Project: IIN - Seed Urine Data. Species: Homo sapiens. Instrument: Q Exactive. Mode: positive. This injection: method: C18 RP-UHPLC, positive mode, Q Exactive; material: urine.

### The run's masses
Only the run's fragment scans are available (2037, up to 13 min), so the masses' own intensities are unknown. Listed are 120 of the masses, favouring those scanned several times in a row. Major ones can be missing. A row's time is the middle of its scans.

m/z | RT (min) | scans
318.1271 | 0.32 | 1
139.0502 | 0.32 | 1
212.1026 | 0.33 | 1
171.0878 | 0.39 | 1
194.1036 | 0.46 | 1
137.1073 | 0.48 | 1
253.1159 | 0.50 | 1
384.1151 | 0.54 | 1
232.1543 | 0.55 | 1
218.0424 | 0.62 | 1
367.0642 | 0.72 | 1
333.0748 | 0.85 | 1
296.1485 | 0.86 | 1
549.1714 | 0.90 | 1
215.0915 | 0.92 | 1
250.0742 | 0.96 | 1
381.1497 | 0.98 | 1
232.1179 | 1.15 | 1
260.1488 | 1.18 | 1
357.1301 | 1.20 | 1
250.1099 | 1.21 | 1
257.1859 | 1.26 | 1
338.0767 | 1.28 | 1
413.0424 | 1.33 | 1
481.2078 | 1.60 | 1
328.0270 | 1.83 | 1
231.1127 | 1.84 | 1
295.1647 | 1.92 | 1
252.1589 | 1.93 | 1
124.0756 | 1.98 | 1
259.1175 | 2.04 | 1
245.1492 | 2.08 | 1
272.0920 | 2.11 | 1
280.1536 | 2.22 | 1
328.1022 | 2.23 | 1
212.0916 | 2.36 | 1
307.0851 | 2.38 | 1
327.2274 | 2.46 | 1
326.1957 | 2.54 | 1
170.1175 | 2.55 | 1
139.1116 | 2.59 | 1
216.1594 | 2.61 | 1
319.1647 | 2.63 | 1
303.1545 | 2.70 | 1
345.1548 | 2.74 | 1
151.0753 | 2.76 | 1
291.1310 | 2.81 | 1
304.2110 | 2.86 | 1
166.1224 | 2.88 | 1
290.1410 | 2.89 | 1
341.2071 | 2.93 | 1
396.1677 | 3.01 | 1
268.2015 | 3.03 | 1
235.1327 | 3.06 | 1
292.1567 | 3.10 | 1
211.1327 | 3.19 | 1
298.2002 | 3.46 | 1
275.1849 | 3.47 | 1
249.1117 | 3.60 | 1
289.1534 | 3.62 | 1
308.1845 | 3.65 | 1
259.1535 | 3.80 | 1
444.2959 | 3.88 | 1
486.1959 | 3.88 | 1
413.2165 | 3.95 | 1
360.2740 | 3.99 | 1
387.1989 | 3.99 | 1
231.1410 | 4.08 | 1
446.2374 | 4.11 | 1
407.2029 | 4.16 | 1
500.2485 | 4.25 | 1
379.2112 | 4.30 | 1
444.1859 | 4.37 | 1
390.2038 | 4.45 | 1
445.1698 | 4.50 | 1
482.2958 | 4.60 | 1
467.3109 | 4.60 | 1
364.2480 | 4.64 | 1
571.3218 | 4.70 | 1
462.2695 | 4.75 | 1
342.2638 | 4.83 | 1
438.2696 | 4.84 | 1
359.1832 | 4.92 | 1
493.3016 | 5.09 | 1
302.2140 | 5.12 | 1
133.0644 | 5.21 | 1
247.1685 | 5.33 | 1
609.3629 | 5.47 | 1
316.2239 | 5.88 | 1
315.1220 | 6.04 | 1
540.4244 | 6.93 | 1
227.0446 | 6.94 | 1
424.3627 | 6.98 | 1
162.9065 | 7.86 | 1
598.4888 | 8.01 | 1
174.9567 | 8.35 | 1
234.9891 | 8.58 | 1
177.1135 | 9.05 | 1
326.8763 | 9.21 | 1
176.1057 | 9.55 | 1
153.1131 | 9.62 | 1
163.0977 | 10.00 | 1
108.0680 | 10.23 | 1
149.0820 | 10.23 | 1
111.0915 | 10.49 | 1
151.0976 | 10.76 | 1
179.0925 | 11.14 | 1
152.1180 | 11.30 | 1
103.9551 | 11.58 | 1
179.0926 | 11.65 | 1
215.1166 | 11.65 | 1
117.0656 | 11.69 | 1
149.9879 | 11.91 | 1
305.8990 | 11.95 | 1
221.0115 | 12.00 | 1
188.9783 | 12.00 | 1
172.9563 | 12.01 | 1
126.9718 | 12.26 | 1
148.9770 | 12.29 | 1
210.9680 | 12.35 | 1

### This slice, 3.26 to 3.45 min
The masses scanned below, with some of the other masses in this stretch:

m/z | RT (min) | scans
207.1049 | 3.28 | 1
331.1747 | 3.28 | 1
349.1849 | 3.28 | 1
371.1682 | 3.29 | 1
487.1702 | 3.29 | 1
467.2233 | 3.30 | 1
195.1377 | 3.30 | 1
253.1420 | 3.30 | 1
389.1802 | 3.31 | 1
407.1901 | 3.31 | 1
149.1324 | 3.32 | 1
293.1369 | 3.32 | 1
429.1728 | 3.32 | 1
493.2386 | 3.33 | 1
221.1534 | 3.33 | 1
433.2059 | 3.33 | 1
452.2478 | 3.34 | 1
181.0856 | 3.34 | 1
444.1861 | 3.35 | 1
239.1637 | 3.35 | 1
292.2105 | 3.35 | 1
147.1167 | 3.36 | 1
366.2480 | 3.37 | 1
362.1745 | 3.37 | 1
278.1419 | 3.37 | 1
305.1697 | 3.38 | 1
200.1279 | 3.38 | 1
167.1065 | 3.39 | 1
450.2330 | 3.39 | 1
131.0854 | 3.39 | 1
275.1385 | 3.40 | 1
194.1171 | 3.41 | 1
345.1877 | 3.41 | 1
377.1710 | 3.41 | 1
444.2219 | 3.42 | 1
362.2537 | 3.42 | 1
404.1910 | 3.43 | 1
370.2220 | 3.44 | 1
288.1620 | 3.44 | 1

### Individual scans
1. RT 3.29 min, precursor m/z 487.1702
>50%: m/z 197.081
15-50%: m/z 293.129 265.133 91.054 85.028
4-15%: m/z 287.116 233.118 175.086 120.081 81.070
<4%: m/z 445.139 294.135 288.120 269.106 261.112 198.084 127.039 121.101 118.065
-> Tentative composition C24H27N2O9+.
Peaks: 293.129 C18H17N2O2+; 287.116 C16H17NO4+•; 265.133 C17H17N2O+; 233.118 C14H17O3+; 197.081 C10H13O4+; 175.086 C10H11N2O+; 120.081 C8H10N+; 91.054 C7H7+; 85.028 C4H5O2+; 81.070 C6H9+

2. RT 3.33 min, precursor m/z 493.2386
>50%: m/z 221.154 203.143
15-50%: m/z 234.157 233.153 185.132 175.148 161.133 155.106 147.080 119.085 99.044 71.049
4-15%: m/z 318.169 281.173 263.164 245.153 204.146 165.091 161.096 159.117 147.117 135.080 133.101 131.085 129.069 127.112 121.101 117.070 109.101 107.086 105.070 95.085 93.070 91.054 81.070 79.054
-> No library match. Formula candidates: C21H37N2O11+, score 0.52. If C21H37N2O11+: assigned product ions: 318.169 C18H24NO4+, 263.164 C16H23O3+, 245.153 C16H21O2+, 233.153 C15H21O2+, 221.154 C14H21O2+, 203.143 C14H19O+, 185.132 C14H17+, 175.148 C13H19+, 165.091 C10H13O2+, 161.133 C12H17+, 161.096 C11H13O+, 159.117 C12H15+, 155.106 C9H15O2+, 147.117 C11H15+, 147.080 C10H11O+, 135.080 C9H11O+, 133.101 C10H13+, 131.085 C10H11+, 129.069 C10H9+, 127.112 C8H15O+, 121.101 C9H13+, 119.085 C9H11+, 117.070 C9H9+, 109.101 C8H13+, 107.086 C8H11+, 105.070 C8H9+, 99.044 C5H7O2+, 95.085 C7H11+, 93.070 C7H9+, 91.054 C7H7+, 81.070 C6H9+, 79.054 C6H7+, 71.049 C4H7O+.

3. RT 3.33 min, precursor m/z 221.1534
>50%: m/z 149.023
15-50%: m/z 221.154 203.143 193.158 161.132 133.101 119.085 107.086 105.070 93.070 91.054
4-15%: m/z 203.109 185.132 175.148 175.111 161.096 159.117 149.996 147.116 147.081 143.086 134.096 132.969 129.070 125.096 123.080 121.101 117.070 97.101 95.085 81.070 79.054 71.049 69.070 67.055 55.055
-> Composition C14H21O2+; not identified further.
Peaks: 221.154 C14H21O2+ (precursor); 203.143 C14H19O+ loss of H2O; 193.158 C13H21O+ loss of CO; 185.132 C14H17+ loss of 2 H2O; 175.148 C13H19+ loss of CH2O2; 175.111 C12H15O+ loss of C2H6O; 161.132 C12H17+ loss of C2H4O2; 161.096 C11H13O+ loss of C3H8O; 159.117 C12H15+ loss of C2H6O2; 147.116 C11H15+ loss of C3H6O2; 147.081 C10H11O+ loss of C4H10O; 143.086 C11H11+; 133.101 C10H13+ loss of C4H8O2; 125.096 C8H13O+ loss of C6H8O; 123.080 C8H11O+ loss of C6H10O; 121.101 C9H13+; 119.085 C9H11+; 117.070 C9H9+; 107.086 C8H11+; 105.070 C8H9+; 97.101 C7H13+; 95.085 C7H11+; 93.070 C7H9+; 91.054 C7H7+; 81.070 C6H9+; 79.054 C6H7+; 71.049 C4H7O+; 69.070 C5H9+; 67.055 C5H7+; 55.055 C4H7+

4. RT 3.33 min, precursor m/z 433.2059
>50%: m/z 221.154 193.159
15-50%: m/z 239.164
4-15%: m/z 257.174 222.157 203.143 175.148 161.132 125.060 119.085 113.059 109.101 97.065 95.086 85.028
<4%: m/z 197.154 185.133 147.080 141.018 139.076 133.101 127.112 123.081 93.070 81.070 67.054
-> Likely formula C20H32O10 ([M+H]+, ion C20H33O10+).
Peaks: 257.174 C14H25O4+; 239.164 C14H23O3+; 221.154 C14H21O2+; 203.143 C14H19O+; 193.159 C13H21O+; 175.148 C13H19+; 161.132 C12H17+; 125.060 C7H9O2+; 119.085 C9H11+; 113.059 C6H9O2+; 109.101 C8H13+; 97.065 C6H9O+; 95.086 C7H11+; 85.028 C4H5O2+

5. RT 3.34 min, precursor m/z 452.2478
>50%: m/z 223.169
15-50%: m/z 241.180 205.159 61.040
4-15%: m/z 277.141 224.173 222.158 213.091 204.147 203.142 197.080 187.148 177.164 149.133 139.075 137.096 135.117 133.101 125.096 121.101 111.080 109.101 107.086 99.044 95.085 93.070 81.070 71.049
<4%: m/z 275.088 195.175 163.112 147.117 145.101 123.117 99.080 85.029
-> Likely formula C20H34O10 ([M+NH4]+, ion C20H38NO10+).
Peaks: 241.180 C14H25O3+; 223.169 C14H23O2+; 213.091 C14H13O2+; 205.159 C14H21O+; 203.142 C14H19O+; 197.080 C10H13O4+; 187.148 C14H19+; 177.164 C13H21+; 149.133 C11H17+; 139.075 C8H11O2+; 137.096 C9H13O+; 135.117 C10H15+; 133.101 C10H13+; 125.096 C8H13O+; 121.101 C9H13+; 111.080 C7H11O+; 109.101 C8H13+; 107.086 C8H11+; 99.044 C5H7O2+; 95.085 C7H11+; 93.070 C7H9+; 81.070 C6H9+; 71.049 C4H7O+

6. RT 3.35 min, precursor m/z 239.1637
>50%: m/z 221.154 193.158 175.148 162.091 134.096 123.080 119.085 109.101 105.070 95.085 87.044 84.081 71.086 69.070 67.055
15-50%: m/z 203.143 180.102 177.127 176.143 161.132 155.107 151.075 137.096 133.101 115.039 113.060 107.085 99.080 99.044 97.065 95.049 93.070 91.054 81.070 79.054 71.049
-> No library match. Formula: undetermined. Losses from the precursor: H2O to 221.154, 2 H2O to 203.143, CH2O2 to 193.158, CH2O2 + H2O to 175.148. Fragments with one fitting formula: 161.132 C12H17+, 155.107 C9H15O2+, 137.096 C9H13O+, 133.101 C10H13+, 123.080 C8H11O+, 119.085 C9H11+, 115.039 C5H7O3+, 113.060 C6H9O2+, 109.101 C8H13+, 107.085 C8H11+, 105.070 C8H9+, 99.080 C6H11O+, 99.044 C5H7O2+, 97.065 C6H9O+, 95.085 C7H11+, 95.049 C6H7O+, 93.070 C7H9+, 91.054 C7H7+, 87.044 C4H7O2+, 81.070 C6H9+, 79.054 C6H7+, 71.086 C5H11+, 71.049 C4H7O+, 69.070 C5H9+, 67.055 C5H7+. Often a marker: 91.054 (benzyl or tropylium); isomers are possible.

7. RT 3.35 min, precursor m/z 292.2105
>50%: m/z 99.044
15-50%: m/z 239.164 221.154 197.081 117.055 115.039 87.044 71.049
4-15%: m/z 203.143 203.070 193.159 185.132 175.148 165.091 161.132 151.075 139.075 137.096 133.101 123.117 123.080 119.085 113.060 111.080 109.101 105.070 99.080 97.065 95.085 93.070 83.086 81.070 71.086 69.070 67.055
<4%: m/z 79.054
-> Tentatively the lipid FA 14:1;O3 (C14H26O5, [M+NH4]+).
Peaks: 239.164 C14H23O3+ loss of 2 H2O + NH3; 221.154 C14H21O2+; 203.143 C14H19O+; 193.159 C13H21O+; 175.148 C13H19+; 161.132 C12H17+; 151.075 C9H11O2+; 139.075 C8H11O2+; 137.096 C9H13O+; 133.101 C10H13+; 123.117 C9H15+; 123.080 C8H11O+; 119.085 C9H11+; 117.055 C5H9O3+; 115.039 C5H7O3+; 113.060 C6H9O2+; 111.080 C7H11O+; 109.101 C8H13+; 105.070 C8H9+; 99.080 C6H11O+; 99.044 C5H7O2+; 97.065 C6H9O+; 95.085 C7H11+; 93.070 C7H9+; 87.044 C4H7O2+; 83.086 C6H11+; 81.070 C6H9+; 71.086 C5H11+; 71.049 C4H7O+; 69.070 C5H9+; 67.055 C5H7+

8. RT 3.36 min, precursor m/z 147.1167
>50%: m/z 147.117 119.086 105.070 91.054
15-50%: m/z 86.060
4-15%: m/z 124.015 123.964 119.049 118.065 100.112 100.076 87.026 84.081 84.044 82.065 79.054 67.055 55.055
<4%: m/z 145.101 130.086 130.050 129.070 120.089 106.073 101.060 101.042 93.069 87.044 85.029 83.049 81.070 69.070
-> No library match. Formula: undetermined. Losses from the precursor: C2H4 to 119.086, C3H6 to 105.070, C4H8 to 91.054. Fragments with one fitting formula: 119.086 C9H11+, 105.070 C8H9+, 91.054 C7H7+, 79.054 C6H7+, 67.055 C5H7+, 55.055 C4H7+. Often a marker: 91.054 (benzyl or tropylium); isomers are possible.

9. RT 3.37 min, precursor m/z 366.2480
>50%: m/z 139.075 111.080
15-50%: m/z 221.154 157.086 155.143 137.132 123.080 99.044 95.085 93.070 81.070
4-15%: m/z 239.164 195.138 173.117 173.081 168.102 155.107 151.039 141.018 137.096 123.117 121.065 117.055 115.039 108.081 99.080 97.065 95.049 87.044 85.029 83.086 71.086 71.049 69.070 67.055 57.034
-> Likely formula C17H32O7 ([M+NH4]+, ion C17H36NO7+).
Peaks: 239.164 C14H23O3+; 221.154 C14H21O2+; 195.138 C12H19O2+; 173.117 C9H17O3+; 173.081 C8H13O4+; 168.102 C9H14NO2+; 157.086 C8H13O3+; 155.143 C10H19O+; 155.107 C9H15O2+; 151.039 C8H7O3+; 141.018 C6H5O4+; 139.075 C8H11O2+; 137.132 C10H17+; 137.096 C9H13O+; 123.117 C9H15+; 123.080 C8H11O+; 121.065 C8H9O+; 117.055 C5H9O3+; 115.039 C5H7O3+; 111.080 C7H11O+; 99.080 C6H11O+; 99.044 C5H7O2+; 97.065 C6H9O+; 95.085 C7H11+; 95.049 C6H7O+; 93.070 C7H9+; 87.044 C4H7O2+; 85.029 C4H5O2+; 83.086 C6H11+; 81.070 C6H9+; 71.086 C5H11+; 71.049 C4H7O+; 69.070 C5H9+; 67.055 C5H7+; 57.034 C3H5O+

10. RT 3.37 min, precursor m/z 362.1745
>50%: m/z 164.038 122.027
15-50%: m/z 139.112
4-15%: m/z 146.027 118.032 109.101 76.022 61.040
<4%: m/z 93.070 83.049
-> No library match. Formula candidates: C15H28N3O5S+, score 0.24. Fragments with one fitting formula: 139.112 C9H15O+.

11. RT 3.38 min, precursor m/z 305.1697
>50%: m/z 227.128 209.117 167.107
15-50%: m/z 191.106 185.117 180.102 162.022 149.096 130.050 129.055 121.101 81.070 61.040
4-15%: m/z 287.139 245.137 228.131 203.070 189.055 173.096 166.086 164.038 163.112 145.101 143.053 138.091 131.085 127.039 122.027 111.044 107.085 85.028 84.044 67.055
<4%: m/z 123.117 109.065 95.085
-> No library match. Formula candidates: C13H25N2O6+, score 0.33. Fragments with one fitting formula: 163.112 C11H15O+, 149.096 C10H13O+, 145.101 C11H13+, 131.085 C10H11+, 130.050 C5H8NO3+, 129.055 C6H9O3+, 127.039 C6H7O3+, 121.101 C9H13+, 107.085 C8H11+, 85.028 C4H5O2+, 84.044 C4H6NO+, 81.070 C6H9+, 67.055 C5H7+.

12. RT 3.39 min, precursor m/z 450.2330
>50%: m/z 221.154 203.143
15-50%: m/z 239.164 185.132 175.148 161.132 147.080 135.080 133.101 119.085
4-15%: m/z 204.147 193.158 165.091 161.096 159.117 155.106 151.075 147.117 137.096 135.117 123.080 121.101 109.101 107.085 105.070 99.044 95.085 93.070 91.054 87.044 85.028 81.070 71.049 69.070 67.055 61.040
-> Appears at about the same time as scan 4, and the two masses fit one molecule, C20H32O10, as [M+H]+ there and [M+NH4]+ here. The ion is then C20H36NO10+.
Peaks: 239.164 C14H23O3+; 221.154 C14H21O2+; 203.143 C14H19O+; 193.158 C13H21O+; 185.132 C14H17+; 175.148 C13H19+; 165.091 C10H13O2+; 161.132 C12H17+; 161.096 C11H13O+; 159.117 C12H15+; 155.106 C9H15O2+; 151.075 C9H11O2+; 147.117 C11H15+; 147.080 C10H11O+; 137.096 C9H13O+; 135.117 C10H15+; 135.080 C9H11O+; 133.101 C10H13+; 123.080 C8H11O+; 121.101 C9H13+; 119.085 C9H11+; 109.101 C8H13+; 107.085 C8H11+; 105.070 C8H9+; 99.044 C5H7O2+; 95.085 C7H11+; 93.070 C7H9+; 91.054 C7H7+; 87.044 C4H7O2+; 85.028 C4H5O2+; 81.070 C6H9+; 71.049 C4H7O+; 69.070 C5H9+; 67.055 C5H7+

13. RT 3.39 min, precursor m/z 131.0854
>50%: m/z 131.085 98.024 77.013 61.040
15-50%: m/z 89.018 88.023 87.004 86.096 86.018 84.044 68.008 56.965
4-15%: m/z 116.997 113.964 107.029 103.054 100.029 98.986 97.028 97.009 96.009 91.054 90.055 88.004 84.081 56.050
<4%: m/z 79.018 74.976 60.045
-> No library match. Formula: undetermined. Losses from the precursor: C2H4 to 103.054. Fragments with one fitting formula: 103.054 C8H7+, 91.054 C7H7+.

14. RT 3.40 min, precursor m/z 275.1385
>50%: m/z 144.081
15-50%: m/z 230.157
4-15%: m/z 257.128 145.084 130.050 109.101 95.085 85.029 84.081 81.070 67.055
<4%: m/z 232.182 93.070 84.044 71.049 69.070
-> Likely formula C15H18N2O3 ([M+H]+, ion C15H19N2O3+).
Peaks: 257.128 C15H17N2O2+ loss of H2O; 144.081 C10H10N+; 130.050 C5H8NO3+; 109.101 C8H13+; 95.085 C7H11+; 85.029 C4H5O2+; 84.081 C5H10N+; 81.070 C6H9+; 67.055 C5H7+

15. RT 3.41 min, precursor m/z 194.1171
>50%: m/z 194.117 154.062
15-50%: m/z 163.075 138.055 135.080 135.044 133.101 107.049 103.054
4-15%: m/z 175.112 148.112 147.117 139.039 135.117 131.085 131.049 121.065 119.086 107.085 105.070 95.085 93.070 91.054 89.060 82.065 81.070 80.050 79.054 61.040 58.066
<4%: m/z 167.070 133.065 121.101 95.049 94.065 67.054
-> Composition C11H16NO2+; not identified further.
Peaks: 194.117 C11H16NO2+ (precursor); 163.075 C10H11O2+ loss of CH5N; 148.112 C10H14N+ loss of CH2O2; 138.055 C7H8NO2+ loss of C4H8; 135.117 C10H15+ loss of CHNO2; 135.080 C9H11O+ loss of C2H5NO; 135.044 C8H7O2+ loss of C3H9N; 133.101 C10H13+ loss of CH3NO2; 131.085 C10H11+ loss of CH5NO2; 131.049 C9H7O+; 121.065 C8H9O+ loss of C3H7NO; 119.086 C9H11+ loss of C2H5NO2; 107.085 C8H11+ loss of C3H5NO2; 107.049 C7H7O+ loss of C4H9NO; 105.070 C8H9+ loss of C3H7NO2; 103.054 C8H7+ loss of C3H9NO2; 95.085 C7H11+ loss of C4H5NO2; 93.070 C7H9+; 91.054 C7H7+; 82.065 C5H8N+; 81.070 C6H9+; 80.050 C5H6N+; 79.054 C6H7+; 58.066 C3H8N+

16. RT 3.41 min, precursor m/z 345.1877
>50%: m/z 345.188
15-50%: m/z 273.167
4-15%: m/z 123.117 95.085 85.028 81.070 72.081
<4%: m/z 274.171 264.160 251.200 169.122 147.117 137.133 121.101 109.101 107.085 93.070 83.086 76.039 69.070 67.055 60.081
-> Likely formula C15H30O7 ([M+Na]+, ion C15H30NaO7+). Likely class: Organooxygen compounds. Another ion of the same compound would help confirm this.
Peaks: 345.188 C15H30NaO7+ (precursor); 273.167 C12H26NaO5+ loss of C3H4O2; 169.122 C10H17O2+; 147.117 C11H15+; 137.133 C10H17+; 123.117 C9H15+; 109.101 C8H13+; 95.085 C7H11+; 85.028 C4H5O2+; 81.070 C6H9+; 67.055 C5H7+

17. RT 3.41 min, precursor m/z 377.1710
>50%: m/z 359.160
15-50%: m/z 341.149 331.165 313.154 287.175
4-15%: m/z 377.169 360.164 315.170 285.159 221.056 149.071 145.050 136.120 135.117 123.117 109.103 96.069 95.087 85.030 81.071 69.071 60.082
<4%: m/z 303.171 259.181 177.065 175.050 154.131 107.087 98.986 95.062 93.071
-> Likely formula C19H24N2O6 ([M+H]+, ion C19H25N2O6+).
Peaks: 377.169 C19H25N2O6+ (precursor); 359.160 C19H23N2O5+ loss of H2O; 341.149 C19H21N2O4+ loss of 2 H2O; 331.165 C18H23N2O4+ loss of CH2O2; 315.170 C18H23N2O3+ loss of CH2O3; 313.154 C18H21N2O3+ loss of CH2O2 + H2O; 287.175 C17H23N2O2+ loss of C2H2O4; 285.159 C17H21N2O2+ loss of C2H4O4; 221.056 C10H9N2O4+; 149.071 C8H9N2O+; 145.050 C6H9O4+; 135.117 C10H15+; 123.117 C9H15+

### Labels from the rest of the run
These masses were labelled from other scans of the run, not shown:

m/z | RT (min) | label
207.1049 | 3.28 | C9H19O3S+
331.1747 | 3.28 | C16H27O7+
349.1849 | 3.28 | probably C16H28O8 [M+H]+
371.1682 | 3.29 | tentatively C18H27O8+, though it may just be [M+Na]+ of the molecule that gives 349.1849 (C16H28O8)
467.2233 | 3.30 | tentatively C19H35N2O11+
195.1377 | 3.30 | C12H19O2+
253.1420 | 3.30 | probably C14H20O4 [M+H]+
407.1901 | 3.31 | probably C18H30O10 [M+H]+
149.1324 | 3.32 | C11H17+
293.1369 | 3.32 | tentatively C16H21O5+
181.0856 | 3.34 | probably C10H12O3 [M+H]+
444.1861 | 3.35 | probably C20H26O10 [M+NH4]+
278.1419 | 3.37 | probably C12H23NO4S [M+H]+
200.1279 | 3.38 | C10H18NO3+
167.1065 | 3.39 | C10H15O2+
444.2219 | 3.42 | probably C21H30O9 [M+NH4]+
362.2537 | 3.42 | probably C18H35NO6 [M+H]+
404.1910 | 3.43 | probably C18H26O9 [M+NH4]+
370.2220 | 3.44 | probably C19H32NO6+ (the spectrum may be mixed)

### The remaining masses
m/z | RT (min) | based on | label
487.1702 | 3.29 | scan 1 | tentatively C24H27N2O9+
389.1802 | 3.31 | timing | probably [M+H-H2O]+ of the molecule that gives 407.1901 (C18H30O10)
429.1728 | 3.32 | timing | probably [M+Na]+ of the molecule that gives 407.1901 (C18H30O10)
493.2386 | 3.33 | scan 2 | not assigned
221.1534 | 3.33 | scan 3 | C14H21O2+
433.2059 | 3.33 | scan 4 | probably C20H32O10 [M+H]+
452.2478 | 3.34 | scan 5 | probably C20H34O10 [M+NH4]+
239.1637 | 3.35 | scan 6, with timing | probably [M+H-2H2O]+ of the molecule that gives 292.2105 (tentatively FA 14:1;O3)
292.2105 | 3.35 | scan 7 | tentatively FA 14:1;O3, C14H26O5 [M+NH4]+
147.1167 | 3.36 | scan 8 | not assigned
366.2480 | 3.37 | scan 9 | probably C17H32O7 [M+NH4]+
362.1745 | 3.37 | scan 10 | not assigned
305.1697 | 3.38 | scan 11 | not assigned
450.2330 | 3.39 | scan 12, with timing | probably [M+NH4]+ of the molecule that gives 433.2059 (C20H32O10)
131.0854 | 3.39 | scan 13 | not assigned
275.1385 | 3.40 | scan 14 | probably C15H18N2O3 [M+H]+
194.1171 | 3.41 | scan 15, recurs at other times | C11H16NO2+ (perhaps background, or a peak's tail)
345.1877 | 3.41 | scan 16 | probably C15H30O7 [M+Na]+
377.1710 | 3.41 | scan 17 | probably C19H24N2O6 [M+H]+
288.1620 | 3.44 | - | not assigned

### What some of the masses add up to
- At 3.31 min, 3 masses probably come from one molecule, C18H30O10: 407.1901 [M+H]+, 429.1728 [M+Na]+ and 389.1802 [M+H-H2O]+.
- At 3.33 min, 2 masses probably come from one molecule, C20H32O10: 433.2059 [M+H]+ and 450.2330 [M+NH4]+.
- At 3.35 min, 2 masses probably come from one molecule, tentatively FA 14:1;O3 (C14H26O5): 292.2105 [M+NH4]+ and 239.1637 [M+H-2H2O]+.